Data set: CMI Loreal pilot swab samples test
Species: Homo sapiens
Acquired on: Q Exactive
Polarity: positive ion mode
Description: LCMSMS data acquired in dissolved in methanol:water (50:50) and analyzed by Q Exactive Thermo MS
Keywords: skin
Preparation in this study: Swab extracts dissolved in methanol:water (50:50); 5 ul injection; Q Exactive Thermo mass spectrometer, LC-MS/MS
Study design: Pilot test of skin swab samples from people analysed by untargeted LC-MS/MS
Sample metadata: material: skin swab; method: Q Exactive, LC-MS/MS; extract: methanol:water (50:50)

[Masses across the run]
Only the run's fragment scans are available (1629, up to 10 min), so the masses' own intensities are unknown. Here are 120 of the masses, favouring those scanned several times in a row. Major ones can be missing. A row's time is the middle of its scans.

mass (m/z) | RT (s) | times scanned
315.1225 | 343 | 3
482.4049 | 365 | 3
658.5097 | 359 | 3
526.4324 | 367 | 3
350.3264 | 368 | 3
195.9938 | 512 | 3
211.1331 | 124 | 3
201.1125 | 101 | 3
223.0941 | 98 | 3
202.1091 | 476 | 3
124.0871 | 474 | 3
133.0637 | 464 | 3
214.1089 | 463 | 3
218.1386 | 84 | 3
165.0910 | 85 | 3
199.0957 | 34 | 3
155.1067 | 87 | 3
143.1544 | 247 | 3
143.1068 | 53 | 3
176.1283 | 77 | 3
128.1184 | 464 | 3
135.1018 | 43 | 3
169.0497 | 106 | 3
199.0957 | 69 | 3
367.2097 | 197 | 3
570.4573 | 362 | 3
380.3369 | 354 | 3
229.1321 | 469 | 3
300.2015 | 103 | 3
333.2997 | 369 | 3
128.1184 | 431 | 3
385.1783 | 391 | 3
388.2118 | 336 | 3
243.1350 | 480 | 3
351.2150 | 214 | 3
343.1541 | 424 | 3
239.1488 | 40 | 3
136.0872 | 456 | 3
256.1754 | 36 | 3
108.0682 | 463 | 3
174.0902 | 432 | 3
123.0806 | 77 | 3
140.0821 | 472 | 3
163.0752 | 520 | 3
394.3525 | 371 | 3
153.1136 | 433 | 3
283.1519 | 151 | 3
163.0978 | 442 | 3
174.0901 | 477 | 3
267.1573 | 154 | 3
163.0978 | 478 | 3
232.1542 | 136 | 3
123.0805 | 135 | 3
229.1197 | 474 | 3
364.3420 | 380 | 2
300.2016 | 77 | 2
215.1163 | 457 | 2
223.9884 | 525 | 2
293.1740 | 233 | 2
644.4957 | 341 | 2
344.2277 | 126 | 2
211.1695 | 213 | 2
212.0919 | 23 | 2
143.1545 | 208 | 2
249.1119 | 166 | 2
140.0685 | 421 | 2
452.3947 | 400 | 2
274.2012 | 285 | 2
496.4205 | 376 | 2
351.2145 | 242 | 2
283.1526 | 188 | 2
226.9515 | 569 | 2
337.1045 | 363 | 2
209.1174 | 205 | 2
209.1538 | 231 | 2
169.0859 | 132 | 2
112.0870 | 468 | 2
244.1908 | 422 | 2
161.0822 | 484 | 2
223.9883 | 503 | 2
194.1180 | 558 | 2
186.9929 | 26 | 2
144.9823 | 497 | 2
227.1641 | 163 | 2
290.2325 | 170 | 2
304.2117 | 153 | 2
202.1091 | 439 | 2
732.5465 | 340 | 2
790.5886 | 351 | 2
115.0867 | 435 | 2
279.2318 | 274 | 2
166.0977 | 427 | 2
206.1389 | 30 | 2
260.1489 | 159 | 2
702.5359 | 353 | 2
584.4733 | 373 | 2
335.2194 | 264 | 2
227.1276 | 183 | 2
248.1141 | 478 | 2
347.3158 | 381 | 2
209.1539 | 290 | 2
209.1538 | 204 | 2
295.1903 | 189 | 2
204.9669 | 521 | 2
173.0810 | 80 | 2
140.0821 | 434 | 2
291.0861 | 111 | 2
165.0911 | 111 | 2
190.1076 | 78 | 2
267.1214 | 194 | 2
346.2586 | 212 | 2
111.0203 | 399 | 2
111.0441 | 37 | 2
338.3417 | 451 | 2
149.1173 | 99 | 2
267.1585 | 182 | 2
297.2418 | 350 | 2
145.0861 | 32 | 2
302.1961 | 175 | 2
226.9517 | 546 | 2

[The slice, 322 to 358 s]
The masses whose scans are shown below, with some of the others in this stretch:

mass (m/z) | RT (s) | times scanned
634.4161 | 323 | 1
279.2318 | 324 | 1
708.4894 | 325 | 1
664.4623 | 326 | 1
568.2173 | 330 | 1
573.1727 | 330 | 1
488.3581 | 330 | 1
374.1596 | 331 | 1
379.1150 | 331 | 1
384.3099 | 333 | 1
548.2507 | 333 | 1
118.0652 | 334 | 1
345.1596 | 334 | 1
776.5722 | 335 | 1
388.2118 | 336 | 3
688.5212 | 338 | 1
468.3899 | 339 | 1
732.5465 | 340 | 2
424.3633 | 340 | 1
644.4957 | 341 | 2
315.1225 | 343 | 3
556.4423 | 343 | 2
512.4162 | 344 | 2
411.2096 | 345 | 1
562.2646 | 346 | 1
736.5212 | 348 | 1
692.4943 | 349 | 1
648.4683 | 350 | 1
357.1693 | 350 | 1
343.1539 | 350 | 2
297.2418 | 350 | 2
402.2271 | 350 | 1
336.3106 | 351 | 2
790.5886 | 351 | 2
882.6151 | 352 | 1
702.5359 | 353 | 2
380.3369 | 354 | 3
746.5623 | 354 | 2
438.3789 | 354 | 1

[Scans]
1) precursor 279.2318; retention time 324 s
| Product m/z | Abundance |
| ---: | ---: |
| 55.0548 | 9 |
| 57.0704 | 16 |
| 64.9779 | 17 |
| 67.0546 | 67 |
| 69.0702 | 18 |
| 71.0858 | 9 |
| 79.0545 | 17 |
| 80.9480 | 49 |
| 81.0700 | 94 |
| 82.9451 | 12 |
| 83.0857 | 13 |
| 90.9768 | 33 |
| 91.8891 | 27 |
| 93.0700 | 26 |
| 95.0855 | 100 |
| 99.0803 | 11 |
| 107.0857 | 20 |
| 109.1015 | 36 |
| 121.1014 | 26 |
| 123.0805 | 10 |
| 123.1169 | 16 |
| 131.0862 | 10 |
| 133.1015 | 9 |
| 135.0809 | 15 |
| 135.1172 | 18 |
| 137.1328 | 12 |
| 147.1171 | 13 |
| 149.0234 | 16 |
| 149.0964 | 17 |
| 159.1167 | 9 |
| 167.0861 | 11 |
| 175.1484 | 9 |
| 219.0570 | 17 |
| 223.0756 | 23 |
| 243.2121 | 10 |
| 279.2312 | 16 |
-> The ion is C18H31O2+. Estimated probability 1.00. Class: Fatty Acyls. Possibly formed in the source.
Annotated peaks: 55.0548 C4H7+; 57.0704 C4H9+; 67.0546 C5H7+; 69.0702 C5H9+; 71.0858 C5H11+; 79.0545 C6H7+; 81.0700 C6H9+; 83.0857 C6H11+; 93.0700 C7H9+; 95.0855 C7H11+; 99.0803 C6H11O+; 107.0857 C8H11+; 109.1015 C8H13+; 121.1014 C9H13+; 123.0805 C8H11O+; 123.1169 C9H15+; 131.0862 C10H11+; 133.1015 C10H13+; 135.0809 C9H11O+; 135.1172 C10H15+; 137.1328 C10H17+; 147.1171 C11H15+; 149.0964 C10H13O+; 175.1484 C13H19+; 279.2312 C18H31O2+ precursor

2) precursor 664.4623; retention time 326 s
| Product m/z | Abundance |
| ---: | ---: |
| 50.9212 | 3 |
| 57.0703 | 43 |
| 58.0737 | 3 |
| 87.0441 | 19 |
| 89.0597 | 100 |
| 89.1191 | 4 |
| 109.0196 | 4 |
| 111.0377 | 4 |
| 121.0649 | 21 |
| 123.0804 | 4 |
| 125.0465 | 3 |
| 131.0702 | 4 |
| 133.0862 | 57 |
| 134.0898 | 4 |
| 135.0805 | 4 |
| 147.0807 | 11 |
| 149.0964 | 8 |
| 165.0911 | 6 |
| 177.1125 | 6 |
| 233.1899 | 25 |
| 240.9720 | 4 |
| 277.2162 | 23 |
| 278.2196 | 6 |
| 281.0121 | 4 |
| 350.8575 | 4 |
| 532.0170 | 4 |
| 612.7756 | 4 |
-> Ion C34H66NO11+, likely [M+NH4]+ of C34H62O11; structure open. Estimated probability 0.96.
Annotated peaks: 57.0703 C4H9+; 87.0441 C4H7O2+; 89.0597 C4H9O2+; 121.0649 C8H9O+; 123.0804 C8H11O+; 131.0702 C6H11O3+; 133.0862 C6H13O3+; 135.0805 C9H11O+; 147.0807 C10H11O+; 149.0964 C10H13O+; 165.0911 C10H13O2+; 177.1125 C8H17O4+; 233.1899 C16H25O+; 277.2162 C18H29O2+
Chance of each structure for C34H62O11 [M+NH4]+: Oxtoxynol-10, CC(C)(C)CC(C)(C)c1ccc(OCCOCCOCCOCCOCCOCCOCCOCCOCCOCCO)cc1 (0.48); CCCCCCCCc1ccc(OCCOCCOCCOCCOCCOCCOCCOCCOCCOCCO)cc1 (0.10); none of these (0.42)

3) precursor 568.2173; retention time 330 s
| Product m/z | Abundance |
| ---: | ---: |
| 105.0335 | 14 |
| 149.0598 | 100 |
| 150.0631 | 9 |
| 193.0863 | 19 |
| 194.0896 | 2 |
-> Ion C30H34NO10+, likely [M+NH4]+ of C30H30O10; structure open. Estimated probability 0.99.
Annotated peaks: 105.0335 C7H5O+; 149.0598 C9H9O2+; 193.0863 C11H13O3+
Chance of each structure for C30H30O10 [M+NH4]+: O=C(OCCOCCOC(=O)c1ccccc1C(=O)OCCOCCOC(=O)c1ccccc1)c1ccccc1 (in silico) (0.19); none of these (0.81)

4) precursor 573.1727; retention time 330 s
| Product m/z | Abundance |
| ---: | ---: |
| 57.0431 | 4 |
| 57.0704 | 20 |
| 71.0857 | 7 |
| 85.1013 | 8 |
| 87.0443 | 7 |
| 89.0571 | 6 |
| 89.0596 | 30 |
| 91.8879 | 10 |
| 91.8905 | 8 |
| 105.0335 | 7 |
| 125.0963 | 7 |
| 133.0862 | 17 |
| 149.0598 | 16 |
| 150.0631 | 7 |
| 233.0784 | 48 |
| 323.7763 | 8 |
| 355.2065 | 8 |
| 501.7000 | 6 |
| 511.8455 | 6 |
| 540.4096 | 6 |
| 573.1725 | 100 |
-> Comes out with scan 3, and together they fit one molecule, C30H30O10, as [M+NH4]+ there and [M+Na]+ here. So this ion is probably C30H30NaO10+.
Annotated peaks: 57.0704 C4H9+; 71.0857 C5H11+; 85.1013 C6H13+; 87.0443 C4H7O2+; 89.0596 C4H9O2+; 105.0335 C7H5O+; 125.0963 C8H13O+; 133.0862 C6H13O3+; 149.0598 C9H9O2+; 233.0784 C11H14NaO4+; 355.2065 C26H27O+; 573.1725 C30H30NaO10+ precursor

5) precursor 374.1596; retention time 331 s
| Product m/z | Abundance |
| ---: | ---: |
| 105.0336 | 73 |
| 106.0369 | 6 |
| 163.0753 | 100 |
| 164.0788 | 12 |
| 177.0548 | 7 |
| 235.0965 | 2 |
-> Ion C20H24NO6+, likely [M+NH4]+ of C20H20O6; structure open. Estimated probability 0.99. Class: Benzene and substituted derivatives.
Annotated peaks: 105.0336 C7H5O+; 163.0753 C10H11O2+; 177.0548 C10H9O3+

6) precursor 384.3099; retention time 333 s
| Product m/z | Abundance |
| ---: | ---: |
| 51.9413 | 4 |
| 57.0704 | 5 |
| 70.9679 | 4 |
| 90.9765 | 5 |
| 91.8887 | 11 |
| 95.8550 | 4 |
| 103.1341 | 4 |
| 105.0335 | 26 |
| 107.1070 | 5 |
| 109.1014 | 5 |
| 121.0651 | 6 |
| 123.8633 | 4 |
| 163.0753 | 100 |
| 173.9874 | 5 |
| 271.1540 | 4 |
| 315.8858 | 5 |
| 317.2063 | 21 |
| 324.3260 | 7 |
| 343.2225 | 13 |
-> Ranked ion formulas (unconfirmed): C22H42NO4+, score 0.56. Top candidate: [M+H]+ of C22H41NO4. Under C22H42NO4+: fragments: 163.0753 C10H11O2+, 121.0651 C8H9O+, 109.1014 C8H13+, 105.0335 C7H5O+, 57.0704 C4H9+.

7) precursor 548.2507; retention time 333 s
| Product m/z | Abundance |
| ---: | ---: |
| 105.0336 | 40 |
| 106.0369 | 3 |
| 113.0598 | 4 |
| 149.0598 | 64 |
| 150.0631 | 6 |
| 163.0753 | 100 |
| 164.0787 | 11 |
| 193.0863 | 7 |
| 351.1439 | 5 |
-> Ion C28H38NO10+, likely [M+NH4]+ of C28H34O10; structure open. Estimated probability 0.97. Class: Benzene and substituted derivatives.
Annotated peaks: 105.0336 C7H5O+; 113.0598 C6H9O2+; 149.0598 C9H9O2+; 163.0753 C10H11O2+; 193.0863 C11H13O3+; 351.1439 C18H23O7+

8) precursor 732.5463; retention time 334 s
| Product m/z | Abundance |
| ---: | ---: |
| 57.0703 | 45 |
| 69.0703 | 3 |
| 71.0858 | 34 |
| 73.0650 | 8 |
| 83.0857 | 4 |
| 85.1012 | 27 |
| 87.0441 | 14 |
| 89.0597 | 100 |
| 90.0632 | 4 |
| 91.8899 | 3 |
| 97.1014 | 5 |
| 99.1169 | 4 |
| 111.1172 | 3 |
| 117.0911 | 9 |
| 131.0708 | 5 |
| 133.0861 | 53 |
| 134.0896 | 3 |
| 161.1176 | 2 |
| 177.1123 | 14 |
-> Ion C36H78NO13+, likely [M+NH4]+ of C36H74O13; structure open. Estimated probability 0.91. Class: Organooxygen compounds.
Annotated peaks: 57.0703 C4H9+; 71.0858 C5H11+; 73.0650 C4H9O+; 85.1012 C6H13+; 87.0441 C4H7O2+; 89.0597 C4H9O2+; 97.1014 C7H13+; 99.1169 C7H15+; 117.0911 C6H13O2+; 131.0708 C6H11O3+; 133.0861 C6H13O3+; 177.1123 C8H17O4+
Chance of each structure for C36H74O13 [M+NH4]+: CCCCCCCCCCCCOCCOCCOCCOCCOCCOCCOCCOCCOCCOCCOCCOCCO (0.46); none of these (0.54)

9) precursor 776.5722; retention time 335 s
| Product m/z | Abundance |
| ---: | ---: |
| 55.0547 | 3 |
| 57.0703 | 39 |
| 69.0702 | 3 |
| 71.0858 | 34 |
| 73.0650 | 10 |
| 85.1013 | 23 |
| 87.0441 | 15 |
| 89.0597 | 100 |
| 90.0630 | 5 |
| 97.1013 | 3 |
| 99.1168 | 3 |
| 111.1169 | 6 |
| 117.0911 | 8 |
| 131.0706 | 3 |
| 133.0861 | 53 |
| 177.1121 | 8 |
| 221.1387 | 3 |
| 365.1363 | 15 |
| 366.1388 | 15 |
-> Ion C38H82NO14+, likely [M+NH4]+ of C38H78O14; structure open. Estimated probability 0.92. Class: Organooxygen compounds.
Annotated peaks: 57.0703 C4H9+; 71.0858 C5H11+; 73.0650 C4H9O+; 85.1013 C6H13+; 87.0441 C4H7O2+; 89.0597 C4H9O2+; 111.1169 C8H15+; 117.0911 C6H13O2+; 133.0861 C6H13O3+; 177.1121 C8H17O4+; 366.1388 C14H24NO10+
Chance of each structure for C38H78O14 [M+NH4]+: CCCCCCCCCCCCOCCOCCOCCOCCOCCOCCOCCOCCOCCOCCOCCOCCOCCO (0.47); none of these (0.53)

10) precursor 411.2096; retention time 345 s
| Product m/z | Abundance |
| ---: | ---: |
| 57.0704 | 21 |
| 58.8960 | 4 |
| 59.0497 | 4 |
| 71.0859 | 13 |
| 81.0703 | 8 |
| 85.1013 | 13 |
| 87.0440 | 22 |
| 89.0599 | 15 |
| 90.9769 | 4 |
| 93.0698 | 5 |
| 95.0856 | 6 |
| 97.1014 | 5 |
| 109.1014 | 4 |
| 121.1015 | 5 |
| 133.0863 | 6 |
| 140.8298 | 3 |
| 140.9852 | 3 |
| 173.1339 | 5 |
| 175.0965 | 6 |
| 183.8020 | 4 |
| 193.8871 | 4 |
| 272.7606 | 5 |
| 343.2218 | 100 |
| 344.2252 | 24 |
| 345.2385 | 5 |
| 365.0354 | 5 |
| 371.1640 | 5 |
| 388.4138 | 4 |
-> Small ions: 133.0863 C6H13O3+, 121.1015 C9H13+, 97.1014 C7H13+, 95.0856 C7H11+, 89.0599 C4H9O2+, 87.0440 C4H7O2+, 85.1013 C6H13+, 81.0703 C6H9+, 71.0859 C5H11+, 57.0704 C4H9+. Ranked ion formulas (unconfirmed): C24H31N2O2S+, score 0.37.

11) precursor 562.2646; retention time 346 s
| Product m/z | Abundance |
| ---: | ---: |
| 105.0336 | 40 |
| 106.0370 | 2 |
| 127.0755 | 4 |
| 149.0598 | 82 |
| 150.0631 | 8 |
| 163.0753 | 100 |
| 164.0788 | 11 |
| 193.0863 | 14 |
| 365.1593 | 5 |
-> Ion C29H40NO10+, likely [M+NH4]+ of C29H36O10; structure open. Estimated probability 0.90. Class: Benzene and substituted derivatives.
Annotated peaks: 105.0336 C7H5O+; 149.0598 C9H9O2+; 163.0753 C10H11O2+; 193.0863 C11H13O3+; 365.1593 C19H25O7+

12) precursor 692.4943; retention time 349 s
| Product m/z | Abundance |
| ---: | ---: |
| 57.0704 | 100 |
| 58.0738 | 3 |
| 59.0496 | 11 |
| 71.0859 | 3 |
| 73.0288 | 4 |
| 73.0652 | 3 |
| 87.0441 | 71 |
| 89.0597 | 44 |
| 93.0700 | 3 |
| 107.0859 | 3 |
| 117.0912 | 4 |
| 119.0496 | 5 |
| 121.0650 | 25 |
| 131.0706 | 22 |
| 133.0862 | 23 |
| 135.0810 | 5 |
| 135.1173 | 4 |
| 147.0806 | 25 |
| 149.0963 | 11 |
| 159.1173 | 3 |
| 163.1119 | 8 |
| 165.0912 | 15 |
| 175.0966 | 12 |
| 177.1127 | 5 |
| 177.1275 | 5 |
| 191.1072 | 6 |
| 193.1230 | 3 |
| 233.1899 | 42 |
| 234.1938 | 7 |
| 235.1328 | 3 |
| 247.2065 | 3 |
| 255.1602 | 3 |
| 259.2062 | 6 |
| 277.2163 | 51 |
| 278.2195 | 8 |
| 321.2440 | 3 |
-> Ion C36H70NO11+, likely [M+NH4]+ of C36H66O11; structure open. Estimated probability 0.94.
Annotated peaks: 57.0704 C4H9+; 59.0496 C3H7O+; 87.0441 C4H7O2+; 89.0597 C4H9O2+; 119.0496 C8H7O+; 121.0650 C8H9O+; 131.0706 C6H11O3+; 133.0862 C6H13O3+; 135.0810 C9H11O+; 135.1173 C10H15+; 147.0806 C10H11O+; 149.0963 C10H13O+; 163.1119 C11H15O+; 165.0912 C10H13O2+; 175.0966 C8H15O4+; 177.1127 C8H17O4+; 177.1275 C12H17O+; 191.1072 C12H15O2+; 233.1899 C16H25O+; 259.2062 C18H27O+; 277.2163 C18H29O2+
Chance of each structure for C36H66O11 [M+NH4]+: CCOCCOCCOCCOCCOCCOCCOCCOCCOCCOCCOc1ccc(C(C)(C)CC(C)(C)C)cc1 (in silico) (0.14); none of these (0.86)

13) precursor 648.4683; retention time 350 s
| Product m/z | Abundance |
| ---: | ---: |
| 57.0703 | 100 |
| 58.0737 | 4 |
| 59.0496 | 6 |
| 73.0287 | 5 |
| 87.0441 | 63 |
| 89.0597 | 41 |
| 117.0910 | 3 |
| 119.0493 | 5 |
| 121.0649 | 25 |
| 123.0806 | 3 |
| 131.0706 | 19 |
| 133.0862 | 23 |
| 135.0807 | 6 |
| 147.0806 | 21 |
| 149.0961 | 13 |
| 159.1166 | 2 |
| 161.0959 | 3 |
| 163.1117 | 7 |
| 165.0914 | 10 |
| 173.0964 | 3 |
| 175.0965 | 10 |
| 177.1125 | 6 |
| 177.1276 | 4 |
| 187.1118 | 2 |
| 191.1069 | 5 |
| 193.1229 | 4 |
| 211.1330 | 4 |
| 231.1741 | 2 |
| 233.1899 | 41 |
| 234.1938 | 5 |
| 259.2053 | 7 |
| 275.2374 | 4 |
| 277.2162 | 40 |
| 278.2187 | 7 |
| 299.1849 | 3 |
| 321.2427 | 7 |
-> Ion C34H66NO10+, likely [M+NH4]+ of C34H62O10; structure open. Estimated probability 0.92. Class: Benzene and substituted derivatives.
Annotated peaks: 57.0703 C4H9+; 59.0496 C3H7O+; 73.0287 C3H5O2+; 87.0441 C4H7O2+; 119.0493 C8H7O+; 121.0649 C8H9O+; 131.0706 C6H11O3+; 135.0807 C9H11O+; 147.0806 C10H11O+; 149.0961 C10H13O+; 163.1117 C11H15O+; 165.0914 C10H13O2+; 175.0965 C8H15O4+; 177.1276 C12H17O+; 191.1069 C12H15O2+; 193.1229 C12H17O2+; 211.1330 C12H19O3+; 233.1899 C16H25O+; 259.2053 C18H27O+; 275.2374 C19H31O+; 277.2162 C18H29O2+; 321.2427 C20H33O3+
Chance of each structure for C34H62O10 [M+NH4]+: CCOCCOCCOCCOCCOCCOCCOCCOCCOCCOc1ccc(C(C)(C)CC(C)(C)C)cc1 (in silico) (0.19); none of these (0.81)

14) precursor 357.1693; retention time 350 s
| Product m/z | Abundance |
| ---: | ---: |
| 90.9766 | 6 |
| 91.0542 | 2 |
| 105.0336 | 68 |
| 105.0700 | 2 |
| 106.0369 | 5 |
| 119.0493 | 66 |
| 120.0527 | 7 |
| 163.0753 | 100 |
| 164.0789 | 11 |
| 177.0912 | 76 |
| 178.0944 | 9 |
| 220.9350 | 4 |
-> Ion C21H25O5+, likely [M+H]+ of C21H24O5; structure open. Estimated probability 0.99. Class: Benzene and substituted derivatives.
Annotated peaks: 105.0336 C7H5O+; 119.0493 C8H7O+; 163.0753 C10H11O2+; 177.0912 C11H13O2+

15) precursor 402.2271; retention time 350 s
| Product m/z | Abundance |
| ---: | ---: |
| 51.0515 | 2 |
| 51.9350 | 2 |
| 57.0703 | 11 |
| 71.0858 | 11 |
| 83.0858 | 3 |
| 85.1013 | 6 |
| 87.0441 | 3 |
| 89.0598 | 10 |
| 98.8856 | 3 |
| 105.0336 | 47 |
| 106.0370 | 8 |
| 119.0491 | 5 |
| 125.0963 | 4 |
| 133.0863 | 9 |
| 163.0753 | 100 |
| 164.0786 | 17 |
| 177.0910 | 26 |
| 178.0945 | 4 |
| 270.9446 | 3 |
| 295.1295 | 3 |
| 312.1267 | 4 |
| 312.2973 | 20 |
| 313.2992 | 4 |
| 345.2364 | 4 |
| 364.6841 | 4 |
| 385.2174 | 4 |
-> Ion C23H32NO5+, likely [M+NH4]+ of C23H28O5; structure open. Estimated probability 0.91.
Annotated peaks: 57.0703 C4H9+; 71.0858 C5H11+; 85.1013 C6H13+; 105.0336 C7H5O+; 119.0491 C8H7O+; 125.0963 C8H13O+; 163.0753 C10H11O2+; 177.0910 C11H13O2+

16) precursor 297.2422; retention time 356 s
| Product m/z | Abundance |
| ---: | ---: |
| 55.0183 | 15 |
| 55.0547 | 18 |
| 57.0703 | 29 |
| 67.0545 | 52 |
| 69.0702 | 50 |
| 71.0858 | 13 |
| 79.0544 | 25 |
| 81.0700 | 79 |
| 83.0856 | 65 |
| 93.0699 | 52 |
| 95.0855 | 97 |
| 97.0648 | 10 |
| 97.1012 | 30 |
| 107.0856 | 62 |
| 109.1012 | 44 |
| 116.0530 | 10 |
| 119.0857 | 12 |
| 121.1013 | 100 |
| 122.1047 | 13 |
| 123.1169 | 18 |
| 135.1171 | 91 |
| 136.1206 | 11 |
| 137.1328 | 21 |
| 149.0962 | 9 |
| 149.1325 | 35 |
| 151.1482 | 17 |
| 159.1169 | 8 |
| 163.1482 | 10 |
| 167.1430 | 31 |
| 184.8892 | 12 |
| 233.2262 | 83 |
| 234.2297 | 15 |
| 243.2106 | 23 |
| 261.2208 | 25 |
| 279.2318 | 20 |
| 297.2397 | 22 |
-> The ion is C18H33O3+. Estimated probability 1.00.
Annotated peaks: 55.0183 C3H3O+; 55.0547 C4H7+; 57.0703 C4H9+; 67.0545 C5H7+; 69.0702 C5H9+; 71.0858 C5H11+; 79.0544 C6H7+; 81.0700 C6H9+; 83.0856 C6H11+; 93.0699 C7H9+; 95.0855 C7H11+; 97.0648 C6H9O+; 97.1012 C7H13+; 107.0856 C8H11+; 109.1012 C8H13+; 119.0857 C9H11+; 121.1013 C9H13+; 123.1169 C9H15+; 135.1171 C10H15+; 137.1328 C10H17+; 149.0962 C10H13O+; 149.1325 C11H17+; 151.1482 C11H19+; 159.1169 C12H15+; 163.1482 C12H19+; 167.1430 C11H19O+; 233.2262 C17H29+ (loss of CH2O2 + H2O); 243.2106 C18H27+ (loss of 3 H2O); 261.2208 C18H29O+ (loss of 2 H2O); 279.2318 C18H31O2+ (loss of H2O); 297.2397 C18H33O3+ precursor

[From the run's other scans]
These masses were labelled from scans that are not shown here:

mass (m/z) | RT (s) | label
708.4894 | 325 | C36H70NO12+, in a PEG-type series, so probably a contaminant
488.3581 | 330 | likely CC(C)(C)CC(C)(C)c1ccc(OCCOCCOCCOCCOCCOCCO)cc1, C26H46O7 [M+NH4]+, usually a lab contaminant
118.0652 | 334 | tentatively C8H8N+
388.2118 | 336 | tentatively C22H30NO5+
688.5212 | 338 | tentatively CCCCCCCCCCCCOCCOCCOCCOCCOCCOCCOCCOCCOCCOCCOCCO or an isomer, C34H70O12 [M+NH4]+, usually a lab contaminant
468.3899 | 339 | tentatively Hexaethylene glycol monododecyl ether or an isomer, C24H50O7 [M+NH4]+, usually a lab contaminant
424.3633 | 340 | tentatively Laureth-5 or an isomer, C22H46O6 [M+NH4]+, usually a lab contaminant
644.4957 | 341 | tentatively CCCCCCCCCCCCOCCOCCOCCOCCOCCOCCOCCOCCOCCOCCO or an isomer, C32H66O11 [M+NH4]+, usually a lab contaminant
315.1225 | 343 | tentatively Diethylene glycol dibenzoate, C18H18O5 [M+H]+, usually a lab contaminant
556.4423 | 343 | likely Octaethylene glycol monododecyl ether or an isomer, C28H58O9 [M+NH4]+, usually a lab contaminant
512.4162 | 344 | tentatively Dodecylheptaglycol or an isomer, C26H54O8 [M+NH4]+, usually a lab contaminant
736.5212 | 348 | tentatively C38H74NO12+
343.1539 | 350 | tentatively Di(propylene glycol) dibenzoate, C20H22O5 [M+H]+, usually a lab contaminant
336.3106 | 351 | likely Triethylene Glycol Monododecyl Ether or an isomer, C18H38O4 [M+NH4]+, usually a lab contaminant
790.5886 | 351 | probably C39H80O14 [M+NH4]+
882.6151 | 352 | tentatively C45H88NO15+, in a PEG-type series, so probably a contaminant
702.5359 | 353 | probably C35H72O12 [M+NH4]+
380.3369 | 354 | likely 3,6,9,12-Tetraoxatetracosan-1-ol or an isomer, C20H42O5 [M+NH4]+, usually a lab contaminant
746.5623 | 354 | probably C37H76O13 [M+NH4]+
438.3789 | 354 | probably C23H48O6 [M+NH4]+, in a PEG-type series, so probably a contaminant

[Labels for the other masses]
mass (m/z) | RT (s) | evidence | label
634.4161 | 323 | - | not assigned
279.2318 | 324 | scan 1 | C18H31O2+
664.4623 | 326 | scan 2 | probably C34H62O11 [M+NH4]+, in a PEG-type series, so probably a contaminant
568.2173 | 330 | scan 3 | probably C30H30O10 [M+NH4]+
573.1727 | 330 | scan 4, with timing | probably [M+Na]+ of the molecule that gives 568.2173 (C30H30O10)
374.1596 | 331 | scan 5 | probably C20H20O6 [M+NH4]+
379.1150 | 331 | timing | probably [M+Na]+ of the molecule that gives 374.1596 (C20H20O6)
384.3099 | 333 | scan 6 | not assigned
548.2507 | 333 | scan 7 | probably C28H34O10 [M+NH4]+
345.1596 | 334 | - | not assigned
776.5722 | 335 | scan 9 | probably C38H78O14 [M+NH4]+, in a PEG-type series, so probably a contaminant
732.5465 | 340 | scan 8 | probably C36H74O13 [M+NH4]+, in a PEG-type series, so probably a contaminant
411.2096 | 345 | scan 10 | not assigned
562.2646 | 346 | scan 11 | probably C29H36O10 [M+NH4]+
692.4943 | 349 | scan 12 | probably C36H66O11 [M+NH4]+
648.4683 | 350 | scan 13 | probably C34H62O10 [M+NH4]+
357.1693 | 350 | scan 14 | probably C21H24O5 [M+H]+
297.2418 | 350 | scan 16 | C18H33O3+
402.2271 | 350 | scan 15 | probably C23H28O5 [M+NH4]+

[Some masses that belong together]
- At 330 s, 2 masses probably come from one molecule, C30H30O10: 568.2173 [M+NH4]+ and 573.1727 [M+Na]+.
- At 331 s, 2 masses probably come from one molecule, C20H20O6: 374.1596 [M+NH4]+ and 379.1150 [M+Na]+.